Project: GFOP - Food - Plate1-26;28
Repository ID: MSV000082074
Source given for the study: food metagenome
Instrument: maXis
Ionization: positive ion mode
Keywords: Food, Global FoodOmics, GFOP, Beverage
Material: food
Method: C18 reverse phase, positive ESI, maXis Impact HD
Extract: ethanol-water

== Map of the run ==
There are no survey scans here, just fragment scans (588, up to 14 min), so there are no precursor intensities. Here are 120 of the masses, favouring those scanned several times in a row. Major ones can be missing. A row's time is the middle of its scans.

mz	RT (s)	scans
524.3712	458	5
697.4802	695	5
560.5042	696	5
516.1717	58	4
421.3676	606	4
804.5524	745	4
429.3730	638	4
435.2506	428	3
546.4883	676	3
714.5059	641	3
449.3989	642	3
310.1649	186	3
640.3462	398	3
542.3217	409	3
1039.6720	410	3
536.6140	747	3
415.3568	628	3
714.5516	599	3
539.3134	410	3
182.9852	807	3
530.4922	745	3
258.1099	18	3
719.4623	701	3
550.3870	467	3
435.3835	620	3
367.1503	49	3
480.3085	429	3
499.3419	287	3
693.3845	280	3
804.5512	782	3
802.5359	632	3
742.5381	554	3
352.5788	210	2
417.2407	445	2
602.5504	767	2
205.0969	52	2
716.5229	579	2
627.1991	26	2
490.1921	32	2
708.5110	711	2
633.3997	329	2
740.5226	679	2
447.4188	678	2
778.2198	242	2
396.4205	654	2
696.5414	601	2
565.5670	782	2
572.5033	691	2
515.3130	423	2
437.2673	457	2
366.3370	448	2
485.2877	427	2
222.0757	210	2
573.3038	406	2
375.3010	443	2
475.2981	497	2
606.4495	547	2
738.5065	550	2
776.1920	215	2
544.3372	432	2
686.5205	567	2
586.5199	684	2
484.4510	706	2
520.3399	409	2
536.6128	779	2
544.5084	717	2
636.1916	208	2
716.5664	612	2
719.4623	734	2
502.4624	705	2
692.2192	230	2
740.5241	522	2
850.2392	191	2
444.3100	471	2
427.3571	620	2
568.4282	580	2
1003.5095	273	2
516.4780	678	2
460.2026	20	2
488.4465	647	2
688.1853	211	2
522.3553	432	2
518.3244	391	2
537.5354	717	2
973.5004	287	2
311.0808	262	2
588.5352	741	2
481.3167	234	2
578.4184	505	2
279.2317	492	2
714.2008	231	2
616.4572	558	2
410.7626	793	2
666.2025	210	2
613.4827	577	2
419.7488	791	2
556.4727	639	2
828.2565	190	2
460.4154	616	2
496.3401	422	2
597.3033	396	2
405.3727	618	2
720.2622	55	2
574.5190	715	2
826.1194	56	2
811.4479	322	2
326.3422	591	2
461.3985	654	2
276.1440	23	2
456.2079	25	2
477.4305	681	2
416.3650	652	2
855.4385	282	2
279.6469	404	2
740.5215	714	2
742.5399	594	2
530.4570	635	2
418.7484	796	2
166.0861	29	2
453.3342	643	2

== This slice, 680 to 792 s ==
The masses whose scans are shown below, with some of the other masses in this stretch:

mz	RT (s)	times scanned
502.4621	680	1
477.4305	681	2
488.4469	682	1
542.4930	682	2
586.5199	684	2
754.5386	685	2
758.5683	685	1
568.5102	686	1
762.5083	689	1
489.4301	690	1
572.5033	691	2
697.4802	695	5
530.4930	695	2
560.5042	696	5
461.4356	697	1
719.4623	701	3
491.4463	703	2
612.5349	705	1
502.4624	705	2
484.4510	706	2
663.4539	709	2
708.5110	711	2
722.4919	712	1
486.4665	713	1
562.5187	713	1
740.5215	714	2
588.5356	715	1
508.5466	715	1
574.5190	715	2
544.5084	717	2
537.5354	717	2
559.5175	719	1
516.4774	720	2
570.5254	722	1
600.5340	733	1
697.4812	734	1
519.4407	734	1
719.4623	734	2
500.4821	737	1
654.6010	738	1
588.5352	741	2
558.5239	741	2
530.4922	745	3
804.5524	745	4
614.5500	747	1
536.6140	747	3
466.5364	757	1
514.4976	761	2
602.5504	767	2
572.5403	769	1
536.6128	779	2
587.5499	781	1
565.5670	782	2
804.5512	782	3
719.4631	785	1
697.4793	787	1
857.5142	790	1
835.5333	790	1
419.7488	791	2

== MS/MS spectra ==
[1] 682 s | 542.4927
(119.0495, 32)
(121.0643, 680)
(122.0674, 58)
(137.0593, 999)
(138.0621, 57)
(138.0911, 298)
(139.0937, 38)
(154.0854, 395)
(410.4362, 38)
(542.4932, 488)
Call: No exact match. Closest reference: FA 27:1 amide of tyramine ([M+H]+ 528.4775), shifted by +14.0157 (+CH2). Likely C36H63NO2, observed as [M+H]+. Suggests one more CH2 (methylated form or homolog).
Assigned peaks: 119.0495 C8H7O+; 121.0643 C8H9O+; 137.0593 C8H9O2+; 138.0911 C8H12NO+; 154.0854 C8H12NO2+; 410.4362 C27H56NO+; 542.4932 precursor

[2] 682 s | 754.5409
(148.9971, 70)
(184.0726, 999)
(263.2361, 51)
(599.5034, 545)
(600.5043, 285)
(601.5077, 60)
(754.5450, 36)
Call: phosphatidylcholine; PC 34:4; C42H76NO8P; [M+H]+. Sum composition; the individual chains are not resolved.
Assigned peaks: 184.0726 C5H15NO4P+; 263.2361 C18H31O+; 599.5034 C39H67O4+; 754.5450 precursor

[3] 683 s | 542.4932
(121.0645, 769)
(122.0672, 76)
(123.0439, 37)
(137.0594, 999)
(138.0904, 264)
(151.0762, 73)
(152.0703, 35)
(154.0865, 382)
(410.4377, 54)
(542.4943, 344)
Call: Likely formula C36H63NO2 ([M+H]+, ion C36H64NO2+). Confidence 0.94.
Assigned peaks: 121.0645 C8H9O+; 137.0594 C8H9O2+; 138.0904 C8H12NO+; 154.0865 C8H12NO2+; 542.4943 precursor

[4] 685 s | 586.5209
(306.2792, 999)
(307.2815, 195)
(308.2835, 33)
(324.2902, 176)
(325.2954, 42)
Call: Likely formula C38H67NO3 ([M+H]+, ion C38H68NO3+). Confidence 0.94.
Assigned peaks: 306.2792 C20H36NO+; 324.2902 C20H38NO2+
Ranked candidates for C38H67NO3 [M+H]+: 0.18 CCCCCC=CCC=CCCCCCCCC(=O)NCCOC(=O)CCCCCCCC=CCC=CCCCCC (in silico); 0.04 CCCCCC=CCC=CCCCCCCCC(=O)N(CCO)C(=O)CCCCCCCC=CCC=CCCCCC; 0.78 not listed

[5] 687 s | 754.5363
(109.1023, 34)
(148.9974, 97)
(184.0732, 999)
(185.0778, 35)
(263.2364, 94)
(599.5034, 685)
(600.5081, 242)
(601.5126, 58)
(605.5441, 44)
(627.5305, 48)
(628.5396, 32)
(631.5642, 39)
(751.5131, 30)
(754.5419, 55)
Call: Fragments are those of a phosphatidylcholine. Mass fits PC 34:4, C42H76NO8P, as [M+H]+. Sum composition; the individual chains are not resolved.
Assigned peaks: 184.0732 C5H15NO4P+; 263.2364 C18H31O+; 599.5034 C39H67O4+; 754.5419 precursor

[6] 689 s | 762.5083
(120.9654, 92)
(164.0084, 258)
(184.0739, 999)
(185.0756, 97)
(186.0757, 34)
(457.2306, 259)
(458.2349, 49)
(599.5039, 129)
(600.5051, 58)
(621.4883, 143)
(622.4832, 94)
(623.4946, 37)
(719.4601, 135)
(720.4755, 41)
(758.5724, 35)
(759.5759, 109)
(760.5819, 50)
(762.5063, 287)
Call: Best ion formula, uncertain: C41H74NNaO8P+. Confidence 0.64.
Assigned peaks: 164.0084 C2H8NNaO4P+; 457.2306 C21H39NaO7P+; 599.5039 C39H67O4+; 621.4883 C37H68NO4P+•; 622.4832 C40H64NO4+; 719.4601 C39H69NaO8P+ (C2H5N lost); 762.5063 precursor

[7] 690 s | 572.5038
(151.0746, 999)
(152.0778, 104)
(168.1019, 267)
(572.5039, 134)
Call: The ion is C37H66NO3+. Confidence 0.97. Class: Phenols.
Assigned peaks: 151.0746 C9H11O2+; 168.1019 C9H14NO2+; 572.5039 precursor

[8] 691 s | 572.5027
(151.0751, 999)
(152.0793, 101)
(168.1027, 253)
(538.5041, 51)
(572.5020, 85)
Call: Ranked ion formulas (unconfirmed): C37H66NO3+, score 0.80. Top candidate: [M+H]+ of C37H65NO3. Assuming C37H66NO3+: peaks explained: 168.1027 C9H14NO2+, 151.0751 C9H11O2+.

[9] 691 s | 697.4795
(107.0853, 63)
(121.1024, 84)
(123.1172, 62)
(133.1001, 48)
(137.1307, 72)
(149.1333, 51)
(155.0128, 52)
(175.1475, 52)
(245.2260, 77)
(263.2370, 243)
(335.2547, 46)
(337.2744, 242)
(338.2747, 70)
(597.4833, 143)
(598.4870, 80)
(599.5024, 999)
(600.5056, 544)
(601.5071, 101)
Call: Likely formula C39H69O8P ([M+H]+, ion C39H70O8P+). Confidence 0.96.
Assigned peaks: 107.0853 C8H11+; 123.1172 C9H15+; 133.1001 C10H13+; 175.1475 C13H19+; 245.2260 C18H29+; 263.2370 C18H31O+; 337.2744 C21H37O3+; 599.5024 C39H67O4+ (H3PO4 lost)

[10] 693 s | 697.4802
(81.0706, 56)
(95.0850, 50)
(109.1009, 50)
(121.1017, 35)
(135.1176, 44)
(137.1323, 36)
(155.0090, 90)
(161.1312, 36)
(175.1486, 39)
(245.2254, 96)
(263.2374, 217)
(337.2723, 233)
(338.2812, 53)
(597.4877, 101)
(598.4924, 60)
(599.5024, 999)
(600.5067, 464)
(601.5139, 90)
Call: Likely formula C39H69O8P ([M+H]+, ion C39H70O8P+). Confidence 0.98.
Assigned peaks: 81.0706 C6H9+; 95.0850 C7H11+; 109.1009 C8H13+; 135.1176 C10H15+; 245.2254 C18H29+; 263.2374 C18H31O+; 337.2723 C21H37O3+; 597.4877 C39H65O4+; 599.5024 C39H67O4+ (H3PO4 lost)

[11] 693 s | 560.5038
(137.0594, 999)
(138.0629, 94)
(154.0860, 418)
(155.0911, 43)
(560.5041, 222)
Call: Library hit: CCCCCCCCCCCCCCCCCCCCCCCCCCCC(=O)NCCc1ccc(O)c(O)c1; C36H65NO3; [M+H]+. Branching and double-bond position are not determined by this spectrum.
Assigned peaks: 137.0594 C8H9O2+; 154.0860 C8H12NO2+; 560.5041 precursor

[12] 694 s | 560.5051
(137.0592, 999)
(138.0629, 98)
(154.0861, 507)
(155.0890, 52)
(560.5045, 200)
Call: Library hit: CCCCCCCCCCCCCCCCCCCCCCCCCCCC(=O)NCCc1ccc(O)c(O)c1; C36H65NO3; [M+H]+. Branching and double-bond position are not determined by this spectrum.
Assigned peaks: 137.0592 C8H9O2+; 154.0861 C8H12NO2+; 560.5045 precursor

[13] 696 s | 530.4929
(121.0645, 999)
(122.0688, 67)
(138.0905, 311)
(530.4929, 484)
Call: Tentatively N-[2-(4-hydroxyphenyl)ethyl]heptacosanamide, CCCCCCCCCCCCCCCCCCCCCCCCCCC(=O)NCCc1ccc(O)cc1 or a related isomer (C35H63NO2, [M+H]+). Confidence 0.53.
Assigned peaks: 121.0645 C8H9O+; 138.0905 C8H12NO+; 530.4929 precursor

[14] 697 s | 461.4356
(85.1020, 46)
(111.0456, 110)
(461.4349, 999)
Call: Best ion formula, uncertain: C31H57O2+. This scan alone may not settle the call.

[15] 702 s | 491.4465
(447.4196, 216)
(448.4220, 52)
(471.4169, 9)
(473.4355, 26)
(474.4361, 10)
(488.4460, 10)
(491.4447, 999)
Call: Ranked ion formulas (unconfirmed): C32H59O3+, score 0.90. Top candidate: [M+H]+ of C32H58O3. Assuming C32H59O3+: assigned product ions: 473.4355 C32H57O2+, 447.4196 C30H55O2+. Neutral losses: H2O to 473.4355.

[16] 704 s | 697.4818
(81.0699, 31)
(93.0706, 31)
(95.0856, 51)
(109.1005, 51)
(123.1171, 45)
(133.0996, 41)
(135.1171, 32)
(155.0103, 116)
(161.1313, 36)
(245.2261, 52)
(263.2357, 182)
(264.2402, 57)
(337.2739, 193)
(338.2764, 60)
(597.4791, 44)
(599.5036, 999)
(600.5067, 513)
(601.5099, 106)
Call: Likely formula C39H69O8P ([M+H]+, ion C39H70O8P+). Confidence 0.98.
Assigned peaks: 95.0856 C7H11+; 109.1005 C8H13+; 123.1171 C9H15+; 155.0103 C3H8O5P+; 245.2261 C18H29+; 263.2357 C18H31O+; 337.2739 C21H37O3+; 599.5036 C39H67O4+ (H3PO4 lost)

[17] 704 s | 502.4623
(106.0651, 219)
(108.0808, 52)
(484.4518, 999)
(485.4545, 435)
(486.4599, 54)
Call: Likely formula C33H59NO2 ([M+H]+, ion C33H60NO2+). Confidence 0.96.
Assigned peaks: 106.0651 C7H8N+; 108.0808 C7H10N+; 484.4518 C33H58NO+ (H2O lost)

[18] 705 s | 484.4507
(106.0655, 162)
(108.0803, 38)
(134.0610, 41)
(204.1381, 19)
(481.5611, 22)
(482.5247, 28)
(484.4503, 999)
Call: Elutes with scan 17, and together they fit one molecule, C33H59NO2, as [M+H]+ there and [M+H-H2O]+ here. So this ion is probably C33H58NO+.
Assigned peaks: 106.0655 C7H8N+; 108.0803 C7H10N+; 204.1381 C13H18NO+; 484.4503 precursor

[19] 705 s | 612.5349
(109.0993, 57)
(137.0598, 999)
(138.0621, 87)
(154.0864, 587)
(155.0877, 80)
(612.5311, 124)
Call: Ranked ion formulas (unconfirmed): C40H70NO3+, score 0.75. Top candidate: [M+H]+ of C40H69NO3. Assuming C40H70NO3+: assigned product ions: 154.0864 C8H12NO2+, 137.0598 C8H9O2+.

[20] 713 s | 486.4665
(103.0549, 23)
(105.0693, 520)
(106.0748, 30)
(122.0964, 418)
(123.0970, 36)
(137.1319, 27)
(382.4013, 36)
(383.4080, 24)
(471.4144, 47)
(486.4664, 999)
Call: Likely formula C33H59NO ([M+H]+, ion C33H60NO+). Confidence 0.99.
Assigned peaks: 103.0549 C8H7+; 105.0693 C8H9+; 122.0964 C8H12N+; 137.1319 C10H17+; 486.4664 precursor
Ranked candidates for C33H59NO [M+H]+: 0.14 CCCCCCCCCCCCCCCCCCCCCCCCC(=O)NCCc1ccccc1 (in silico); 0.86 not listed

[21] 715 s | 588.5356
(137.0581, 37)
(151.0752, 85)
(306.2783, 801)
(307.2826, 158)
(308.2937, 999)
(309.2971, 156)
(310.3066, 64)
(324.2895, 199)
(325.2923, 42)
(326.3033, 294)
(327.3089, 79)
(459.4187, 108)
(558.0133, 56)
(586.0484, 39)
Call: Likely formula C38H69NO3 ([M+H]+, ion C38H70NO3+). Confidence 0.83.
Assigned peaks: 151.0752 C9H11O2+; 306.2783 C20H36NO+; 308.2937 C20H38NO+; 324.2895 C20H38NO2+; 459.4187 C31H55O2+
Ranked candidates for C38H69NO3 [M+H]+: 0.14 CCCCCC=CCC=CCCCCCCCC(=O)NCCOC(=O)CCCCCCCC=CCCCCCCCC (in silico); 0.86 not listed

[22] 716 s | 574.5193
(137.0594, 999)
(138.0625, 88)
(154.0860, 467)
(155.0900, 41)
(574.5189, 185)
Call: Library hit: CCCCCCCCCCCCCCCCCCCCCCCCCCCCC(=O)NCCc1ccc(O)c(O)c1; C37H67NO3; [M+H]+. Chain isomers are possible.
Assigned peaks: 137.0594 C8H9O2+; 154.0860 C8H12NO2+; 574.5189 precursor

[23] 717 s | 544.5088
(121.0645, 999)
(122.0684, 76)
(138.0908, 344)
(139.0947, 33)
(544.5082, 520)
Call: Tentatively N-[2-(4-hydroxyphenyl)ethyl]octacosanamide, CCCCCCCCCCCCCCCCCCCCCCCCCCCC(=O)NCCc1ccc(O)cc1 or a related isomer (C36H65NO2, [M+H]+). Confidence 0.56. Class: Phenols.
Assigned peaks: 121.0645 C8H9O+; 138.0908 C8H12NO+; 544.5082 precursor

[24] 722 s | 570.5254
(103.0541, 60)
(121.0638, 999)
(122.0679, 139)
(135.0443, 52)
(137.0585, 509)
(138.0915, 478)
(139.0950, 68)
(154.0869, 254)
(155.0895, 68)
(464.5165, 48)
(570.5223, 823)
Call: Small ions: 138.0915 C8H12NO+, 103.0541 C8H7+.

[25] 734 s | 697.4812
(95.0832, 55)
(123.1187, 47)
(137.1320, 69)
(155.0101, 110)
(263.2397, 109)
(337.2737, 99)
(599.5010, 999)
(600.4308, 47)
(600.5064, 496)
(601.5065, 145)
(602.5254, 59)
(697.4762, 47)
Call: Likely formula C39H69O8P ([M+H]+, ion C39H70O8P+). Confidence 0.95.
Assigned peaks: 137.1320 C10H17+; 155.0101 C3H8O5P+; 337.2737 C21H37O3+; 599.5010 C39H67O4+ (H3PO4 lost); 697.4762 precursor

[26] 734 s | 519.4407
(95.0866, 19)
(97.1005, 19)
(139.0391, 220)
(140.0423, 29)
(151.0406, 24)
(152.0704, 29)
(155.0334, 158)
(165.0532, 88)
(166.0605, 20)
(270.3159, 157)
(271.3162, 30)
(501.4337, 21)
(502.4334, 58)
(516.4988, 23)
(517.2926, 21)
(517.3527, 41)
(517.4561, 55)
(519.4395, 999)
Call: Small ions: 152.0704 C8H10NO2+, 139.0391 C7H7O3+, 97.1005 C7H13+.

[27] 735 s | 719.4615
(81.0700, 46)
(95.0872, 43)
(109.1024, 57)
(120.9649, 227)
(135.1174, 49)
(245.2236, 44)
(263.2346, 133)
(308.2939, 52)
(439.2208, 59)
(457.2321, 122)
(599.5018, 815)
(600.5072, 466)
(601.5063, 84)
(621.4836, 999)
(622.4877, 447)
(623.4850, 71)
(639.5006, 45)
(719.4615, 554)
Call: Elutes with scan 25, and the two masses fit one molecule, C39H69O8P, as [M+H]+ there and [M+Na]+ here. A weak lead: PA 36:4, C39H69O8P, [M+Na]+. Confidence 0.55.
Assigned peaks: 81.0700 C6H9+; 135.1174 C10H15+; 263.2346 C16H32NaO+; 439.2208 C21H37NaO6P+; 457.2321 C21H39NaO7P+; 599.5018 C37H68NaO4+; 621.4836 C39H66NaO4+ (H3PO4 lost); 719.4615 precursor

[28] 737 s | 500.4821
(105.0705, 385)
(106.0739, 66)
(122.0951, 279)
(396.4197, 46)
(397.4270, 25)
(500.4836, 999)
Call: Likely formula C34H61NO ([M+H]+, ion C34H62NO+). Confidence 1.00.
Assigned peaks: 105.0705 C8H9+; 396.4197 C26H54NO+; 500.4836 precursor
Ranked candidates for C34H61NO [M+H]+: 0.14 CCCCCCCCCCCCCCCCCCCCCCCCCC(=O)NCCc1ccccc1 (in silico); 0.86 not listed

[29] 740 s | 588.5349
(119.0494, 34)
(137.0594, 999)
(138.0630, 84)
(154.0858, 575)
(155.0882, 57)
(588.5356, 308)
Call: Level 2: C38H69NO3 | [M+H]+ | CCCCCCCCCCCCCCCCCCCCCCCCCCCCCC(=O)NCCc1ccc(O)c(O)c1 Chain, branch and double-bond positions are not determined.
Assigned peaks: 119.0494 C8H7O+; 137.0594 C8H9O2+; 154.0858 C8H12NO2+; 588.5356 precursor

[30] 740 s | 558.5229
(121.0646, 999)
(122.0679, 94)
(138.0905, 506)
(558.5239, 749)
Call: The ion is C37H68NO2+. Confidence 1.00.
Assigned peaks: 121.0646 C8H9O+; 138.0905 C8H12NO+; 558.5239 precursor

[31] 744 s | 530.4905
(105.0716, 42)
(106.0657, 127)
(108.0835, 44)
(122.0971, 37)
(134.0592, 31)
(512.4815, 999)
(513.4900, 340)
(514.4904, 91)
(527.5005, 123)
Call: Likely formula C35H63NO2 ([M+H]+, ion C35H64NO2+). Confidence 0.77.
Assigned peaks: 106.0657 C7H8N+; 512.4815 C35H62NO+ (H2O lost); 513.4900 C35H63NO+•

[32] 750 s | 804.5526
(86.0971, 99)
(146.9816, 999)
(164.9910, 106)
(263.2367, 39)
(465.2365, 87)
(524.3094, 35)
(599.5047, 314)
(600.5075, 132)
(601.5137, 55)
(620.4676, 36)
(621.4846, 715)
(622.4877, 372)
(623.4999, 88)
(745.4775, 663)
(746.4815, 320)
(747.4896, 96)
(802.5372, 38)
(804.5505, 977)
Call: A weak lead: PC 36:4, C44H80NO8P, [M+Na]+. Confidence 0.59.
Assigned peaks: 86.0971 C5H12N+; 146.9816 C2H5NaO4P+; 465.2365 C23H39NaO6P+; 745.4775 C41H71NaO8P+ (C3H9N lost); 747.4896 C41H73NaO8P+ (C3H7N lost); 804.5505 precursor

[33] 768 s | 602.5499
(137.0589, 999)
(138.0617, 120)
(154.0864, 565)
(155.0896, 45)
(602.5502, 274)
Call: Ranked ion formulas (unconfirmed): C39H72NO3+, score 0.79. Top candidate: [M+H]+ of C39H71NO3. Assuming C39H72NO3+: fragments: 154.0864 C8H12NO2+, 137.0589 C8H9O2+.

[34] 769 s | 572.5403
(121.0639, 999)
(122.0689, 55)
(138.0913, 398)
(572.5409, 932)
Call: Likely N-[2-(4-hydroxyphenyl)ethyl]triacontanamide, CCCCCCCCCCCCCCCCCCCCCCCCCCCCCC(=O)NCCc1ccc(O)cc1 or a close isomer (C38H69NO2, [M+H]+). Confidence 0.85.
Assigned peaks: 121.0639 C8H9O+; 138.0913 C8H12NO+; 572.5409 precursor
Ranked candidates for C38H69NO2 [M+H]+: 0.21 N-[2-(4-hydroxyphenyl)ethyl]triacontanamide, CCCCCCCCCCCCCCCCCCCCCCCCCCCCCC(=O)NCCc1ccc(O)cc1; 0.79 not listed

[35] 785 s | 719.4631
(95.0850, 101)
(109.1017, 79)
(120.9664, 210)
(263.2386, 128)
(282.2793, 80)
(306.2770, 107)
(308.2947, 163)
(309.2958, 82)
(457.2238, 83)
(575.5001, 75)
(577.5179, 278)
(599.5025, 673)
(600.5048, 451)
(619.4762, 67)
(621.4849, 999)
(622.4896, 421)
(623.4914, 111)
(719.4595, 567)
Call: [M+Na]+ of PA 36:4, C39H69O8P. Another ion of the same compound would help confirm this. Confidence 0.91.
Assigned peaks: 95.0850 C7H11+; 109.1017 C8H13+; 577.5179 C37H69O4+; 599.5025 C37H68NaO4+; 621.4849 C39H66NaO4+ (H3PO4 lost); 719.4595 precursor

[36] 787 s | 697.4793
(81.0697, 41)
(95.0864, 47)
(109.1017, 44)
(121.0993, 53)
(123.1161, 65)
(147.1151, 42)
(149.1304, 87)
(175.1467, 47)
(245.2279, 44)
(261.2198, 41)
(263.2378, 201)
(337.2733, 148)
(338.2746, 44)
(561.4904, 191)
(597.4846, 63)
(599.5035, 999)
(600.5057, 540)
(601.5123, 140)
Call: Elutes with scan 35, and the two masses fit one molecule, C39H69O8P, as [M+Na]+ there and [M+H]+ here. A weak lead: PA 36:4, C39H69O8P, [M+H]+. Another ion of the same compound would help confirm this. Confidence 0.66.
Assigned peaks: 81.0697 C6H9+; 109.1017 C8H13+; 123.1161 C9H15+; 337.2733 C21H37O3+; 597.4846 C39H65O4+; 599.5035 C39H67O4+ (H3PO4 lost)

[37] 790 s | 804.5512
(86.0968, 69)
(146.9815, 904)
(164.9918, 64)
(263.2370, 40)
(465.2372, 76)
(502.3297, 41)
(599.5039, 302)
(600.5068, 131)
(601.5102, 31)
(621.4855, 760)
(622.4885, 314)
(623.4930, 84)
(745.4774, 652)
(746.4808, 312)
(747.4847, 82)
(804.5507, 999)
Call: A weak lead: PC 36:4, C44H80NO8P, [M+Na]+. Confidence 0.59.
Assigned peaks: 86.0968 C5H12N+; 146.9815 C2H5NaO4P+; 164.9918 C2H7NaO5P+; 263.2370 C18H31O+; 465.2372 C23H39NaO6P+; 502.3297 C26H49NO6P+; 599.5039 C39H67O4+; 745.4774 C41H71NaO8P+ (C3H9N lost); 804.5507 precursor

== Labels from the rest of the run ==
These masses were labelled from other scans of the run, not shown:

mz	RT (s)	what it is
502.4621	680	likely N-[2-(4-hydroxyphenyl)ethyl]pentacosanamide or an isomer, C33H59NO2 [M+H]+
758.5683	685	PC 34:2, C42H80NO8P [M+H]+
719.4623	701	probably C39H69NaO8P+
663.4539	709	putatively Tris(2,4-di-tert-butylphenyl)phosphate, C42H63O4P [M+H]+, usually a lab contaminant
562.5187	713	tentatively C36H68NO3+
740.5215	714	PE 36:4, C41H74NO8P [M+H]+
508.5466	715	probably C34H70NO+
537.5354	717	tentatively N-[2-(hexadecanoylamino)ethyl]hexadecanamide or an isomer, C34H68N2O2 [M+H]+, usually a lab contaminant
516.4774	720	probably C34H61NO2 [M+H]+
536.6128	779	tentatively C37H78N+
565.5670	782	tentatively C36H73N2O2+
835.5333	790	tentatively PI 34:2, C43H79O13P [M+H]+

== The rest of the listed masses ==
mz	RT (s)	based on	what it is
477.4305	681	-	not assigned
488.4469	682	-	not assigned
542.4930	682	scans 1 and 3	probably C36H63NO2 [M+H]+
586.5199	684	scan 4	probably C38H67NO3 [M+H]+
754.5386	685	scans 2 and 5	PC 34:4, C42H76NO8P [M+H]+
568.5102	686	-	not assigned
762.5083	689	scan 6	tentatively C41H74NNaO8P+
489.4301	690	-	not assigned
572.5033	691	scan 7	C37H66NO3+
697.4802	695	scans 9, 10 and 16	probably C39H69O8P [M+H]+
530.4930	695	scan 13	tentatively N-[2-(4-hydroxyphenyl)ethyl]heptacosanamide or an isomer, C35H63NO2 [M+H]+
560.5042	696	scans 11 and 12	putatively CCCCCCCCCCCCCCCCCCCCCCCCCCCC(=O)NCCc1ccc(O)c(O)c1 or an isomer, C36H65NO3 [M+H]+
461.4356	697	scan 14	tentatively C31H57O2+
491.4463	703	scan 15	not assigned
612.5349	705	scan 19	not assigned
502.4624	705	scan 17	probably C33H59NO2 [M+H]+
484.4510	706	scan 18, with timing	probably [M+H-H2O]+ of the molecule that gives 502.4624 (C33H59NO2)
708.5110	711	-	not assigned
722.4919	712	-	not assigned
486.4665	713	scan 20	probably C33H59NO [M+H]+
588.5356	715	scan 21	probably C38H69NO3 [M+H]+
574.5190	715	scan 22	putatively CCCCCCCCCCCCCCCCCCCCCCCCCCCCC(=O)NCCc1ccc(O)c(O)c1 or an isomer, C37H67NO3 [M+H]+
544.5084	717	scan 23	tentatively N-[2-(4-hydroxyphenyl)ethyl]octacosanamide or an isomer, C36H65NO2 [M+H]+
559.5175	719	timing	probably [M+Na]+ of the molecule that gives 537.5354 (tentatively N-[2-(hexadecanoylamino)ethyl]hexadecanamide or an isomer), usually a lab contaminant
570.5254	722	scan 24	not assigned
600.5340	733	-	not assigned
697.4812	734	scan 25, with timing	probably [M+H]+ of the molecule that gives 719.4623 (tentatively PA 36:4)
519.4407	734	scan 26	not assigned
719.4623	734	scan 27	tentatively PA 36:4, C39H69O8P [M+Na]+
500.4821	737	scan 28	probably C34H61NO [M+H]+
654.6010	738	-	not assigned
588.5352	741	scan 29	putatively CCCCCCCCCCCCCCCCCCCCCCCCCCCCCC(=O)NCCc1ccc(O)c(O)c1 or an isomer, C38H69NO3 [M+H]+
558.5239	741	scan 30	C37H68NO2+
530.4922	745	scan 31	probably C35H63NO2 [M+H]+
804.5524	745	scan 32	tentatively PC 36:4, C44H80NO8P [M+Na]+
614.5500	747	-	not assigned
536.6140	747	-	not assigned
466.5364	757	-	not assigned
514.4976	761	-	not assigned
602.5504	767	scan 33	not assigned
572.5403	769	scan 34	likely N-[2-(4-hydroxyphenyl)ethyl]triacontanamide or an isomer, C38H69NO2 [M+H]+
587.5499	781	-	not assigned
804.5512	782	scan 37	tentatively PC 36:4, C44H80NO8P [M+Na]+
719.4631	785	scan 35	likely PA 36:4, C39H69O8P [M+Na]+
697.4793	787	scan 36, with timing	probably [M+H]+ of the molecule that gives 719.4631 (likely PA 36:4)
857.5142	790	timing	probably [M+Na]+ of the molecule that gives 835.5333 (tentatively PI 34:2)
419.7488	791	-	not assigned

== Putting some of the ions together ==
- At 705 s, 2 masses probably come from one molecule, C33H59NO2: 502.4624 [M+H]+ and 484.4510 [M+H-H2O]+.
- At 717 s, 2 masses probably come from one molecule, tentatively N-[2-(hexadecanoylamino)ethyl]hexadecanamide or an isomer (C34H68N2O2), usually a lab contaminant: 537.5354 [M+H]+ and 559.5175 [M+Na]+.
- At 734 s, 2 masses probably come from one molecule, tentatively PA 36:4 (C39H69O8P): 719.4623 [M+Na]+ and 697.4812 [M+H]+.
- At 785 s, 2 masses probably come from one molecule, likely PA 36:4 (C39H69O8P): 719.4631 [M+Na]+ and 697.4793 [M+H]+.
- At 790 s, 2 masses probably come from one molecule, tentatively PI 34:2 (C43H79O13P): 835.5333 [M+H]+ and 857.5142 [M+Na]+.